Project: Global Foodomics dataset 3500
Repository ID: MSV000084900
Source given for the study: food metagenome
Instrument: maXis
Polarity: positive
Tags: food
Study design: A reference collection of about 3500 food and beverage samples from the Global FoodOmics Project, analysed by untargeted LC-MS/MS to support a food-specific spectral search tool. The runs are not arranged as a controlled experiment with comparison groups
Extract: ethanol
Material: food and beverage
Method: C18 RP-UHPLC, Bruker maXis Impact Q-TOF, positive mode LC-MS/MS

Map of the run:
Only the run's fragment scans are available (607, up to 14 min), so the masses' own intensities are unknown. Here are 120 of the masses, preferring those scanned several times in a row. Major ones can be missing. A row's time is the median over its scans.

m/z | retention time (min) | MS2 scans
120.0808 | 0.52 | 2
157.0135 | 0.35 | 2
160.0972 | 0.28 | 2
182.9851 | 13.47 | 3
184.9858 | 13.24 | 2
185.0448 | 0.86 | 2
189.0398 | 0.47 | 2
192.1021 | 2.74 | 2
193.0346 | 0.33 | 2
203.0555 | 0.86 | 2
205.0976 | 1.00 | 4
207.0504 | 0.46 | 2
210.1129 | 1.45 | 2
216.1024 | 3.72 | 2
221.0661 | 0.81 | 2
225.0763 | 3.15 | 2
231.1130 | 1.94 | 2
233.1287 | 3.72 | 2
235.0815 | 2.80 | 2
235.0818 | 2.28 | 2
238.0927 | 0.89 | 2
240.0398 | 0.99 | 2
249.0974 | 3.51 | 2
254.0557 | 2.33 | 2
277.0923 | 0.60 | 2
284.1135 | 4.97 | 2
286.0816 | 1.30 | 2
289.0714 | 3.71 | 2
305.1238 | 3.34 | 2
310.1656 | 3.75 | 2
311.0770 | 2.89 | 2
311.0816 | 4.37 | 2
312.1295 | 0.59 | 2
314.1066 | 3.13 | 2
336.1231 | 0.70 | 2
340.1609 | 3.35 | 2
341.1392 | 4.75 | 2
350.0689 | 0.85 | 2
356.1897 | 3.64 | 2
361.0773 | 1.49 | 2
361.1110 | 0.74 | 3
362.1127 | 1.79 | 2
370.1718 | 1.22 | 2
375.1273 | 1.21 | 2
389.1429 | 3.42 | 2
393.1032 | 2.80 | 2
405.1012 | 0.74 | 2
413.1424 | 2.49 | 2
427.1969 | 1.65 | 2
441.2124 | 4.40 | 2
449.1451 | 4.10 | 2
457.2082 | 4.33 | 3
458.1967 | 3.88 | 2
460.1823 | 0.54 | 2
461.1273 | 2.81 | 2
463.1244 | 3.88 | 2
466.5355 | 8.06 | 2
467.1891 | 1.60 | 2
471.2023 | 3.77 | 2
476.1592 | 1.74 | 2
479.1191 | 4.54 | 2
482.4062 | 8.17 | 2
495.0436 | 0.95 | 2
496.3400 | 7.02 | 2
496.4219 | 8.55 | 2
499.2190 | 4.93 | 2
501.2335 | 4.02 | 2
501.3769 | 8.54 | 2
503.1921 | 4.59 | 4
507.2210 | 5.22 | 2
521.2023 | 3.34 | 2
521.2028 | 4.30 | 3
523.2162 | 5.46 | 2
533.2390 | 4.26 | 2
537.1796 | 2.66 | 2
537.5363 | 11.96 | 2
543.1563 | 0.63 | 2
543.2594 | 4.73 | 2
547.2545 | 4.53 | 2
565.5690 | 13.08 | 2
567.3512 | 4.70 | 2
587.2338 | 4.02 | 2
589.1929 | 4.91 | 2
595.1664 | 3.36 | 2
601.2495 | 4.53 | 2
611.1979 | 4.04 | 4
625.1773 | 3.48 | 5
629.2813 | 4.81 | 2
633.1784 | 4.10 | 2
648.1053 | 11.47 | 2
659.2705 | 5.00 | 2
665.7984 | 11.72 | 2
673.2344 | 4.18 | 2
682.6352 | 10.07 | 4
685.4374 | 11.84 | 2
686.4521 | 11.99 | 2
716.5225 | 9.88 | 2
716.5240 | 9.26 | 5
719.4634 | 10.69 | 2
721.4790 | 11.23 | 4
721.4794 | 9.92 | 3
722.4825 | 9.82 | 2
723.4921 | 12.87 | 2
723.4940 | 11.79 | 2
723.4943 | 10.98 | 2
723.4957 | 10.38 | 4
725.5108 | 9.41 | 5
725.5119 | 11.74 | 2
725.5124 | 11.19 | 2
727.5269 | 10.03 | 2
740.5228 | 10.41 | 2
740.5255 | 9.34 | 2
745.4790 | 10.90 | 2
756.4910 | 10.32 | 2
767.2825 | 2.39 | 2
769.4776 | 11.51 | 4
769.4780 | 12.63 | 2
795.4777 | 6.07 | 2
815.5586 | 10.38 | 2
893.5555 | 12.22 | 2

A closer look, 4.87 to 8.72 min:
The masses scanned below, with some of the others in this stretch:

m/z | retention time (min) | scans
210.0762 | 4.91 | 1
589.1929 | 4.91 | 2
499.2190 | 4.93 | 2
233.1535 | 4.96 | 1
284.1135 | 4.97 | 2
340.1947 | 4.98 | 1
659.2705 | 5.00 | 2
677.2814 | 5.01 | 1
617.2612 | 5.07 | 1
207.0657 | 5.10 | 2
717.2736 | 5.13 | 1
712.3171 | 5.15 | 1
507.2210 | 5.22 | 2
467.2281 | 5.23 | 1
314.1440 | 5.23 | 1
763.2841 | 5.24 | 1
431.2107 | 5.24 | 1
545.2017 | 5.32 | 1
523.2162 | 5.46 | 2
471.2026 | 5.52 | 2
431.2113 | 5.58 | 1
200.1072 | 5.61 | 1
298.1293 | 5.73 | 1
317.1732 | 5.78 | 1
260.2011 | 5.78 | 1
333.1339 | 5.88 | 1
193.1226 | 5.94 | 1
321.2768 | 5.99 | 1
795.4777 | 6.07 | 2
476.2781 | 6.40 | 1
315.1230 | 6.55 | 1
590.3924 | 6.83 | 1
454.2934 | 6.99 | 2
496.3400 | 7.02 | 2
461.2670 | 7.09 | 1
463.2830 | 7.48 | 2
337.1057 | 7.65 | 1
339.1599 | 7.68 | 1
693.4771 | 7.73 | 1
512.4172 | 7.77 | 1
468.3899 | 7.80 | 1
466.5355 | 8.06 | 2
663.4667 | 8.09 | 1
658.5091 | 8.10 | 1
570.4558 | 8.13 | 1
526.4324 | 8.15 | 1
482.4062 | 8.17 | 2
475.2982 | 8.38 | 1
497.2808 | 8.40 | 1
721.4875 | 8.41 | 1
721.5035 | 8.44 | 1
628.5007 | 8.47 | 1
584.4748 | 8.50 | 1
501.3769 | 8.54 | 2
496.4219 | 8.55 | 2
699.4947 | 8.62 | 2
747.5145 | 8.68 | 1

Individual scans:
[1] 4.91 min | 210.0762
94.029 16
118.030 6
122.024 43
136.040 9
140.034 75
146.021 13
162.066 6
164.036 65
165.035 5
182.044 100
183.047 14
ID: C10H12NO4+; most likely C10H11NO4 as [M+H]+. No structure assigned.
Fragment ions: 182.044: C8H8NO4+ loss of C2H4; 140.034: C6H6NO3+ loss of C4H6O; 136.040: C7H6NO2+ loss of C3H6O2; 122.024: C6H4NO2+ loss of C4H8O2; 94.029: C5H4NO+

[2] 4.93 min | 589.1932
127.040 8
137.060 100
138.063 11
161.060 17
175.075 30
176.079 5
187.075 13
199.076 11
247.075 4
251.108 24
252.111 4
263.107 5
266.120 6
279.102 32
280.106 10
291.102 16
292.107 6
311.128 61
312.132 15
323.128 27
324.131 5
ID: Ion formula C29H33O13+; adduct and structure open.
Fragment ions: 323.128: C20H19O4+; 311.128: C19H19O4+; 291.102: C19H15O3+; 279.102: C18H15O3+; 263.107: C18H15O2+; 251.108: C17H15O2+; 247.075: C17H11O2+; 199.076: C13H11O2+; 187.075: C12H11O2+; 175.075: C11H11O2+; 161.060: C10H9O2+; 137.060: C8H9O2+; 127.040: C6H7O3+

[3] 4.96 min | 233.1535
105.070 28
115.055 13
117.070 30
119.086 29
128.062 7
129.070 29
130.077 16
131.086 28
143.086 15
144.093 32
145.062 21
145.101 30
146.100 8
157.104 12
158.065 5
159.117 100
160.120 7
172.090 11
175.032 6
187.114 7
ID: C15H21O2+; most likely C15H20O2 as [M+H]+. No structure assigned.
Fragment ions: 159.117: C12H15+ loss of C3H6O2; 145.101: C11H13+ loss of C4H8O2; 144.093: C11H12+•; 143.086: C11H11+ loss of C4H10O2; 131.086: C10H11+; 130.077: C10H10+•; 129.070: C10H9+; 119.086: C9H11+; 117.070: C9H9+; 115.055: C9H7+; 105.070: C8H9+

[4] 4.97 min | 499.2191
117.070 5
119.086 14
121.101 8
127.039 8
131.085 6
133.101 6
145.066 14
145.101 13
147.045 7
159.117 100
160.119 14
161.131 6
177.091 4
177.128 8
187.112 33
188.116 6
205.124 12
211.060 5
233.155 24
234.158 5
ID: Best ion formula, uncertain: C24H35O11+.
Fragment ions: 233.155: C15H21O2+; 211.060: C10H11O5+; 187.112: C13H15O+; 177.128: C12H17O+; 177.091: C11H13O2+; 159.117: C12H15+; 147.045: C9H7O2+; 145.101: C11H13+; 145.066: C10H9O+; 133.101: C10H13+; 131.085: C10H11+; 127.039: C6H7O3+; 121.101: C9H13+; 119.086: C9H11+; 117.070: C9H9+

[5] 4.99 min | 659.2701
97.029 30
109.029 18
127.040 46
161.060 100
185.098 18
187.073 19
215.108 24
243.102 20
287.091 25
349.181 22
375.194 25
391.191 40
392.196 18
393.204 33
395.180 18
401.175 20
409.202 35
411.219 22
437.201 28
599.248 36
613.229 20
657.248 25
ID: C34H43O13+; most likely C34H42O13 as [M+H]+. No structure assigned.
Fragment ions: 613.229: C32H37O12+ loss of C2H6O; 599.248: C32H39O11+ loss of C2H4O2; 437.201: C19H33O11+; 409.202: C25H29O5+; 401.175: C26H25O4+; 391.191: C25H27O4+; 349.181: C23H25O3+; 287.091: C16H15O5+; 243.102: C15H15O3+; 215.108: C14H15O2+; 161.060: C10H9O2+; 127.040: C6H7O3+; 109.029: C6H5O2+; 97.029: C5H5O2+

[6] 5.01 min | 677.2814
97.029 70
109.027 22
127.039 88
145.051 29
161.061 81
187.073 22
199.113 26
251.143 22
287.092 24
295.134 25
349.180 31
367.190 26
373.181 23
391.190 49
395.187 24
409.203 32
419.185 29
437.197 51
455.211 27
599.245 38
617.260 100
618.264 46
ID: C34H45O14+; most likely C34H44O14 as [M+H]+. No structure assigned.
Fragment ions: 617.260: C32H41O12+ loss of C2H4O2; 437.197: C26H29O6+; 419.185: C26H27O5+; 395.187: C24H27O5+; 391.190: C25H27O4+; 373.181: C25H25O3+; 367.190: C23H27O4+; 349.180: C23H25O3+; 295.134: C19H19O3+; 287.092: C16H15O5+; 251.143: C18H19O+; 127.039: C6H7O3+; 97.029: C5H5O2+

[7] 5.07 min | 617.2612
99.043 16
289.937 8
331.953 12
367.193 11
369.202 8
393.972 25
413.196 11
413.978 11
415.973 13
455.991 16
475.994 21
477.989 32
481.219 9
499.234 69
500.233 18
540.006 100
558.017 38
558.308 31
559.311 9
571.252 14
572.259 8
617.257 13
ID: Best ion formula, uncertain: C33H37N4O8+. This scan alone may not settle the call. Some main peaks are unassigned, so the spectrum may be mixed.

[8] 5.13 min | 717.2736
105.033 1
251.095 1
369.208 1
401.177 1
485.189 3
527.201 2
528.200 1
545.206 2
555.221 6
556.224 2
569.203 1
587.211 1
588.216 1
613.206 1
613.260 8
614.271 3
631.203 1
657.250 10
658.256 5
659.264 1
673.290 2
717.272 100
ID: C34H46NaO15+; most likely C34H46O15 as [M+Na]+. No structure assigned.
Fragment ions: 717.272: precursor; 657.250: C32H42NaO13+ loss of C2H4O2; 613.260: C31H42NaO11+; 555.221: C28H36NaO10+; 485.189: C19H33O14+; 401.177: C17H30NaO9+; 105.033: C7H5O+
Ranked candidates for C34H46O15 [M+Na]+: Nomilin glucoside, CC(=O)OC1CC(=O)OC(C)(C)C2CC(=O)C3(C)C(CCC(C)(C(OC4OC(CO)C(O)C(O)C4O)c4ccoc4)C34OC4C(=O)O)C12C, p=20%; CC(=O)OC(CC(=O)O)C1(C)C(C(C)(C)OC2OC(CO)C(O)C(O)C2O)CC(=O)C2(C)C1CCC1(C)C(c3ccoc3)OC(=O)C3OC312, p=7%; not listed, p=73%

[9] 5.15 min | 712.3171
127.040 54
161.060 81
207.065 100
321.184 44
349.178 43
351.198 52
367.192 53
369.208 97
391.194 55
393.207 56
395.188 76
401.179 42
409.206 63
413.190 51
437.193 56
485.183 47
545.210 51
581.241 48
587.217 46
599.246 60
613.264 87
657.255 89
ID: Comes out with scan 8, and together they fit one molecule, C34H46O15, as [M+Na]+ there and [M+NH4]+ here. The ion is then C34H50NO15+.
Fragment ions: 613.264: C33H41O11+; 581.241: C32H37O10+; 545.210: C24H35NO13+•; 409.206: C18H33O10+; 401.179: C19H29O9+; 393.207: C25H29O4+; 391.194: C28H25NO+•; 369.208: C26H27NO+•; 367.192: C23H27O4+; 351.198: C26H25N+•; 321.184: C22H25O2+; 207.065: C11H11O4+; 161.060: C10H9O2+; 127.040: C6H7O3+

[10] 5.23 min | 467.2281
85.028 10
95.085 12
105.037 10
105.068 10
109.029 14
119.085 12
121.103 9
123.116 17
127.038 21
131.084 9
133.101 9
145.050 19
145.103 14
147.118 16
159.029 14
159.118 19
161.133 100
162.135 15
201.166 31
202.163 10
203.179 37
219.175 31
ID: Best ion formula, uncertain: C24H35O9+. This spectrum alone may not be enough to confirm it.
Fragment ions: 219.175: C15H23O+; 203.179: C15H23+; 161.133: C12H17+; 159.029: C6H7O5+; 145.050: C6H9O4+; 133.101: C10H13+; 123.116: C9H15+; 119.085: C9H11+; 109.029: C6H5O2+; 95.085: C7H11+; 85.028: C4H5O2+

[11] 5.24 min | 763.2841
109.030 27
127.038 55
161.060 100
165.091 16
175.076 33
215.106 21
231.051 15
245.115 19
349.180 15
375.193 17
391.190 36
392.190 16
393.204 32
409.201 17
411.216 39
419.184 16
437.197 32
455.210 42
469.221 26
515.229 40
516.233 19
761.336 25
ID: C37H47O17+; most likely C37H46O17 as [M+H]+. No structure assigned.
Fragment ions: 515.229: C28H35O9+; 469.221: C27H33O7+; 437.197: C26H29O6+; 411.216: C25H31O5+; 409.201: C25H29O5+; 391.190: C25H27O4+; 349.180: C23H25O3+; 175.076: C11H11O2+; 165.091: C10H13O2+; 161.060: C10H9O2+

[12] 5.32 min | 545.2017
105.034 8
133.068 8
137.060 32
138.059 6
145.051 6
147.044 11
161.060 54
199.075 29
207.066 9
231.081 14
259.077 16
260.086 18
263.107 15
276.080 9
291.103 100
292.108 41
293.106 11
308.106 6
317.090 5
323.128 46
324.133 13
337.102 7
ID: Ion formula C28H33O11+; adduct and structure open. Class: 2-arylbenzofuran flavonoids.
Fragment ions: 323.128: C20H19O4+; 263.107: C18H15O2+; 259.077: C18H11O2+; 231.081: C17H11O+; 207.066: C11H11O4+; 199.075: C13H11O2+; 161.060: C10H9O2+; 147.044: C9H7O2+; 137.060: C8H9O2+; 105.034: C7H5O+

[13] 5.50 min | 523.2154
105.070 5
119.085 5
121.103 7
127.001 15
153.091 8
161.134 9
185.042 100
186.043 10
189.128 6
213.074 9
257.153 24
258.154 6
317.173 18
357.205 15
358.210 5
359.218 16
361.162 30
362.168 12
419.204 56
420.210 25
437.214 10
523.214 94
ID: Best ion formula, uncertain: C24H36NaO11+.
Fragment ions: 523.214: precursor; 437.214: C21H34NaO8+ loss of C3H2O3; 419.204: C21H32NaO7+; 361.162: C18H26NaO6+; 359.218: C20H32NaO4+; 317.173: C17H26NaO4+; 257.153: C17H21O2+; 213.074: C8H14NaO5+; 189.128: C13H17O+; 185.042: C6H10NaO5+; 153.091: C9H13O2+; 127.001: C3H4NaO4+; 119.085: C9H11+; 105.070: C8H9+

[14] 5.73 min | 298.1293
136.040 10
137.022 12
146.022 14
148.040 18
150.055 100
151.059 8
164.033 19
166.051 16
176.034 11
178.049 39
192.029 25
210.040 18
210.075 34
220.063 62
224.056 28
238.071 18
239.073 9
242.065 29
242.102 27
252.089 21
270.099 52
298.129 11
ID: Best ion formula, uncertain: C14H20NO6+.
Fragment ions: 298.129: precursor; 242.102: C11H16NO5+ loss of C3H4O; 242.065: C10H12NO6+ loss of C4H8; 238.071: C11H12NO5+ loss of C3H8O; 224.056: C10H10NO5+ loss of C4H10O; 210.040: C9H8NO5+ loss of C5H12O; 178.049: C9H8NO3+; 166.051: C8H8NO3+; 150.055: C8H8NO2+; 148.040: C8H6NO2+; 136.040: C7H6NO2+
Ranked candidates for C14H19NO6 [M+H]+: CCOC(=O)C1=C(C)NC(C)=C(C(=O)OCC)C1C(=O)O, p=21%; CCOC(=O)CCc1c(C(=O)O)[nH]c(C(=O)OCC)c1C, p=8%; CCOC(=O)CCc1c(C(=O)OCC)[nH]c(C)c1C(=O)O, p=4%; CCOC(=O)C1C(C(=O)OC)=C(C)NC(C)=C1C(=O)OC, p=4%; not listed, p=63%

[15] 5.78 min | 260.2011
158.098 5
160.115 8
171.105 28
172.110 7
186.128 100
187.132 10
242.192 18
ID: Formula candidates: C17H26NO+ 0.91. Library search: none.

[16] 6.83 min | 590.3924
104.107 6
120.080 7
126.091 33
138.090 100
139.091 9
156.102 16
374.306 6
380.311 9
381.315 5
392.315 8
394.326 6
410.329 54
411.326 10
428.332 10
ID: Losses from the precursor: C6H12O6 to 410.329. Small ions: 156.102 C8H14NO2+, 126.091 C7H12NO+, 104.107 C5H14NO+. Formula: undetermined. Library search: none.

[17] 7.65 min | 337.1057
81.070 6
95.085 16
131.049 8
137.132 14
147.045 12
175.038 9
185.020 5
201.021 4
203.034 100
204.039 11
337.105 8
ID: Small ions: 137.132 C10H17+, 81.070 C6H9+. Formula: undetermined. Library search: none.

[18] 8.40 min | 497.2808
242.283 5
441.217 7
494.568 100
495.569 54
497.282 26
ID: Ion formula C28H43NaO4P+; adduct and structure open. This ion alone may not settle the call. Some main peaks are unassigned, so the spectrum may be mixed.

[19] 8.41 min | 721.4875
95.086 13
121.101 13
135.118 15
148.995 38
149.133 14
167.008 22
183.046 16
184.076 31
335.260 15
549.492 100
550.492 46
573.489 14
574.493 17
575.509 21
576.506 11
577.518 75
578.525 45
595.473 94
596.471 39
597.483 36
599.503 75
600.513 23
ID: Small ions: 149.133 C11H17+, 121.101 C9H13+, 95.086 C7H11+. Formula: undetermined. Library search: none.

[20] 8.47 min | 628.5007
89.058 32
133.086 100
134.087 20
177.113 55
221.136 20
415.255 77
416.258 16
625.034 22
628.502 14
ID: C32H70NO10+; most likely C32H66O10 as [M+NH4]+. No structure assigned. This scan alone may not settle the call.
Fragment ions: 628.502: precursor; 415.255: C18H39O10+; 177.113: C8H17O4+; 133.086: C6H13O3+
Ranked candidates for C32H66O10 [M+NH4]+: CCCCCCCCCCCCCCOCCOCCOCCOCCOCCOCCOCCOCCOCCO, p=20%; CCCCCCCCCCCCC(C)OCCOCCOCCOCCOCCOCCOCCOCCOCCO (in silico), p=5%; not listed, p=75%

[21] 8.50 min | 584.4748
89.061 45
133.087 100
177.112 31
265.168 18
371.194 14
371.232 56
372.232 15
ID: C30H66NO9+; most likely C30H62O9 as [M+NH4]+. No structure assigned. This scan alone may not settle the call.
Fragment ions: 265.168: C15H23NO3+•; 177.112: C8H17O4+; 133.087: C6H13O3+
Ranked candidates for C30H62O9 [M+NH4]+: CCCCCCCCCCCCCCOCCOCCOCCOCCOCCOCCOCCOCCO, p=25%; CCCCCCCCCCCCC(C)OCCOCCOCCOCCOCCOCCOCCOCCO (in silico), p=4%; not listed, p=71%

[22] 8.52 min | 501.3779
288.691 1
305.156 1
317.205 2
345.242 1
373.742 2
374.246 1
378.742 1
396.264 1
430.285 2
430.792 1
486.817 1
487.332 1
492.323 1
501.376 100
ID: Best ion formula, uncertain: C26H54NaO7+. This ion alone may not settle the call.

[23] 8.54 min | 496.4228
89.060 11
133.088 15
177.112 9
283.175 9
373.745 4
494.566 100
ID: C26H58NO7+; most likely C26H54O7 as [M+NH4]+. No structure assigned. Some main peaks are unassigned, so the spectrum may be mixed.

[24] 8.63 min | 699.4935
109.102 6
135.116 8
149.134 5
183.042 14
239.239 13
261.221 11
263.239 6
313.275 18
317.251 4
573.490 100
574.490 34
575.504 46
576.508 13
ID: Tentatively CCC=CCC=CCC=CCCCCCCCC(=O)OC(COC(=O)CCCCCCCCCCCCCCC)COP(=O)(O)OCC or a related isomer (C39H71O8P, [M+H]+). Class: Glycerophospholipids.
Fragment ions: 575.504: C37H67O4+; 573.490: C37H65O4+; 313.275: C19H37O3+; 261.221: C18H29O+; 183.042: C5H12O5P+; 135.116: C10H15+; 109.102: C8H13+

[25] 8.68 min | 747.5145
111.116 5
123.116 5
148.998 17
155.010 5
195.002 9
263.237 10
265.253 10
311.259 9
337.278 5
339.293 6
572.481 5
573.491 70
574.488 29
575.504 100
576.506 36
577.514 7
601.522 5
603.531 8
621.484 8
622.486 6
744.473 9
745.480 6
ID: C40H76O10P+; most likely C40H75O10P as [M+H]+. No structure assigned. Class: Glycerophospholipids. This scan alone may not settle the call.
Fragment ions: 621.484: C34H70O7P+; 575.504: C37H67O4+; 311.259: C19H35O3+; 265.253: C18H33O+; 263.237: C18H31O+; 155.010: C3H8O5P+; 123.116: C9H15+

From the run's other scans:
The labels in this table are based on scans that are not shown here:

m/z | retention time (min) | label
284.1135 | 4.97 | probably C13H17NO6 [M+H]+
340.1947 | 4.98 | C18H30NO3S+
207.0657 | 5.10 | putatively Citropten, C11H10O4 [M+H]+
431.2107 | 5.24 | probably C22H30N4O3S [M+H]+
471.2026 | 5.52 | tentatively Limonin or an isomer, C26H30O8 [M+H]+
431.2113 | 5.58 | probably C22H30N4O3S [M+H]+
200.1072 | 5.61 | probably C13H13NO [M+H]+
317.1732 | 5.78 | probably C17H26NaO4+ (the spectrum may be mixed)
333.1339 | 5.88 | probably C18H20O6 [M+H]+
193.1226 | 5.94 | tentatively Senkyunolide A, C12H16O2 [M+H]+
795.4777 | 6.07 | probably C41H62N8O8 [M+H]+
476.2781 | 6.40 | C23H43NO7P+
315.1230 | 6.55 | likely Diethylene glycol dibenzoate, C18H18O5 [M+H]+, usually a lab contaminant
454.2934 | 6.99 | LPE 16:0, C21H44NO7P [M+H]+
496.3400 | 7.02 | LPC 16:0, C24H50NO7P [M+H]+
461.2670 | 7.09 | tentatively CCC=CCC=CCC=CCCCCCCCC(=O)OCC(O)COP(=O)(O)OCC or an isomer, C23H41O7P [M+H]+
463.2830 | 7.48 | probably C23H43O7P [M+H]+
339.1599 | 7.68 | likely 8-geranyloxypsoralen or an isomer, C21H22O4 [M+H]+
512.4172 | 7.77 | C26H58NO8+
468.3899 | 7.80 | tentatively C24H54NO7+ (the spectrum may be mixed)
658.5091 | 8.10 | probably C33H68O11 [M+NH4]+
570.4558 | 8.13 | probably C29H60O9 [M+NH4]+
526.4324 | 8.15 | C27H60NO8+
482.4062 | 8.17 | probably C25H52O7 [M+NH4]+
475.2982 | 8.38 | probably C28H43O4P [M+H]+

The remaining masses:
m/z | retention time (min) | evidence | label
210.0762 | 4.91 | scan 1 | probably C10H11NO4 [M+H]+
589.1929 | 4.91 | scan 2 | C29H33O13+
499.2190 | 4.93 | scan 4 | tentatively C24H35O11+
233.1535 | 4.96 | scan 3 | probably C15H20O2 [M+H]+
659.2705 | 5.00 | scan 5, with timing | probably [M+H-H2O]+ of the molecule that gives 677.2814 (C34H44O14)
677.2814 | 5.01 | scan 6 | probably C34H44O14 [M+H]+
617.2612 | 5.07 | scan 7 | tentatively C33H37N4O8+ (the spectrum may be mixed)
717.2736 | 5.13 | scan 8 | probably C34H46O15 [M+Na]+
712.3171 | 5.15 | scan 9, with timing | probably [M+NH4]+ of the molecule that gives 717.2736 (C34H46O15)
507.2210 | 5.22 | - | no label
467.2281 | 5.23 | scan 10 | tentatively C24H35O9+
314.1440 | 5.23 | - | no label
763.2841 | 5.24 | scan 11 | probably C37H46O17 [M+H]+
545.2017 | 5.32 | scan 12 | C28H33O11+
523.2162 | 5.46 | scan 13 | tentatively C24H36NaO11+
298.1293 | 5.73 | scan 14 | tentatively C14H20NO6+
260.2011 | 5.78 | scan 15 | no label
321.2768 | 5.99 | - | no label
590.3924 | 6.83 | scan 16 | no label
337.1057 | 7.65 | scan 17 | no label
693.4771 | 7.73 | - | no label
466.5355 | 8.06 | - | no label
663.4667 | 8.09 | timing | probably [M+Na]+ of the molecule that gives 658.5091 (C33H68O11)
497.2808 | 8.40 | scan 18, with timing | probably [M+Na]+ of the molecule that gives 475.2982 (C28H43O4P)
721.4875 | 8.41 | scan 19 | no label
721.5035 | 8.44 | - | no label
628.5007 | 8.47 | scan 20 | probably C32H66O10 [M+NH4]+
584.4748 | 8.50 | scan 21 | probably C30H62O9 [M+NH4]+
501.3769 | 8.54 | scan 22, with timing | probably [M+Na]+ of the molecule that gives 496.4219 (C26H54O7)
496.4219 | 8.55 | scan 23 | probably C26H54O7 [M+NH4]+ (the spectrum may be mixed)
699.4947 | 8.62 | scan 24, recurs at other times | tentatively CCC=CCC=CCC=CCCCCCCCC(=O)OC(COC(=O)CCCCCCCCCCCCCCC)COP(=O)(O)OCC or an isomer, C39H71O8P [M+H]+ (perhaps background, or a peak's tail)
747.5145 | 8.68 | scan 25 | probably C40H75O10P [M+H]+

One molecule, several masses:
- At 5.01 min, 2 masses probably come from one molecule, C34H44O14: 677.2814 [M+H]+ and 659.2705 [M+H-H2O]+.
- At 5.13 min, 2 masses probably come from one molecule, C34H46O15: 717.2736 [M+Na]+ and 712.3171 [M+NH4]+.
- At 8.10 min, 2 masses probably come from one molecule, C33H68O11: 658.5091 [M+NH4]+ and 663.4667 [M+Na]+.
- At 8.38 min, 2 masses probably come from one molecule, C28H43O4P: 475.2982 [M+H]+ and 497.2808 [M+Na]+.
- At 8.55 min, 2 masses probably come from one molecule, C26H54O7: 496.4219 [M+NH4]+ and 501.3769 [M+Na]+.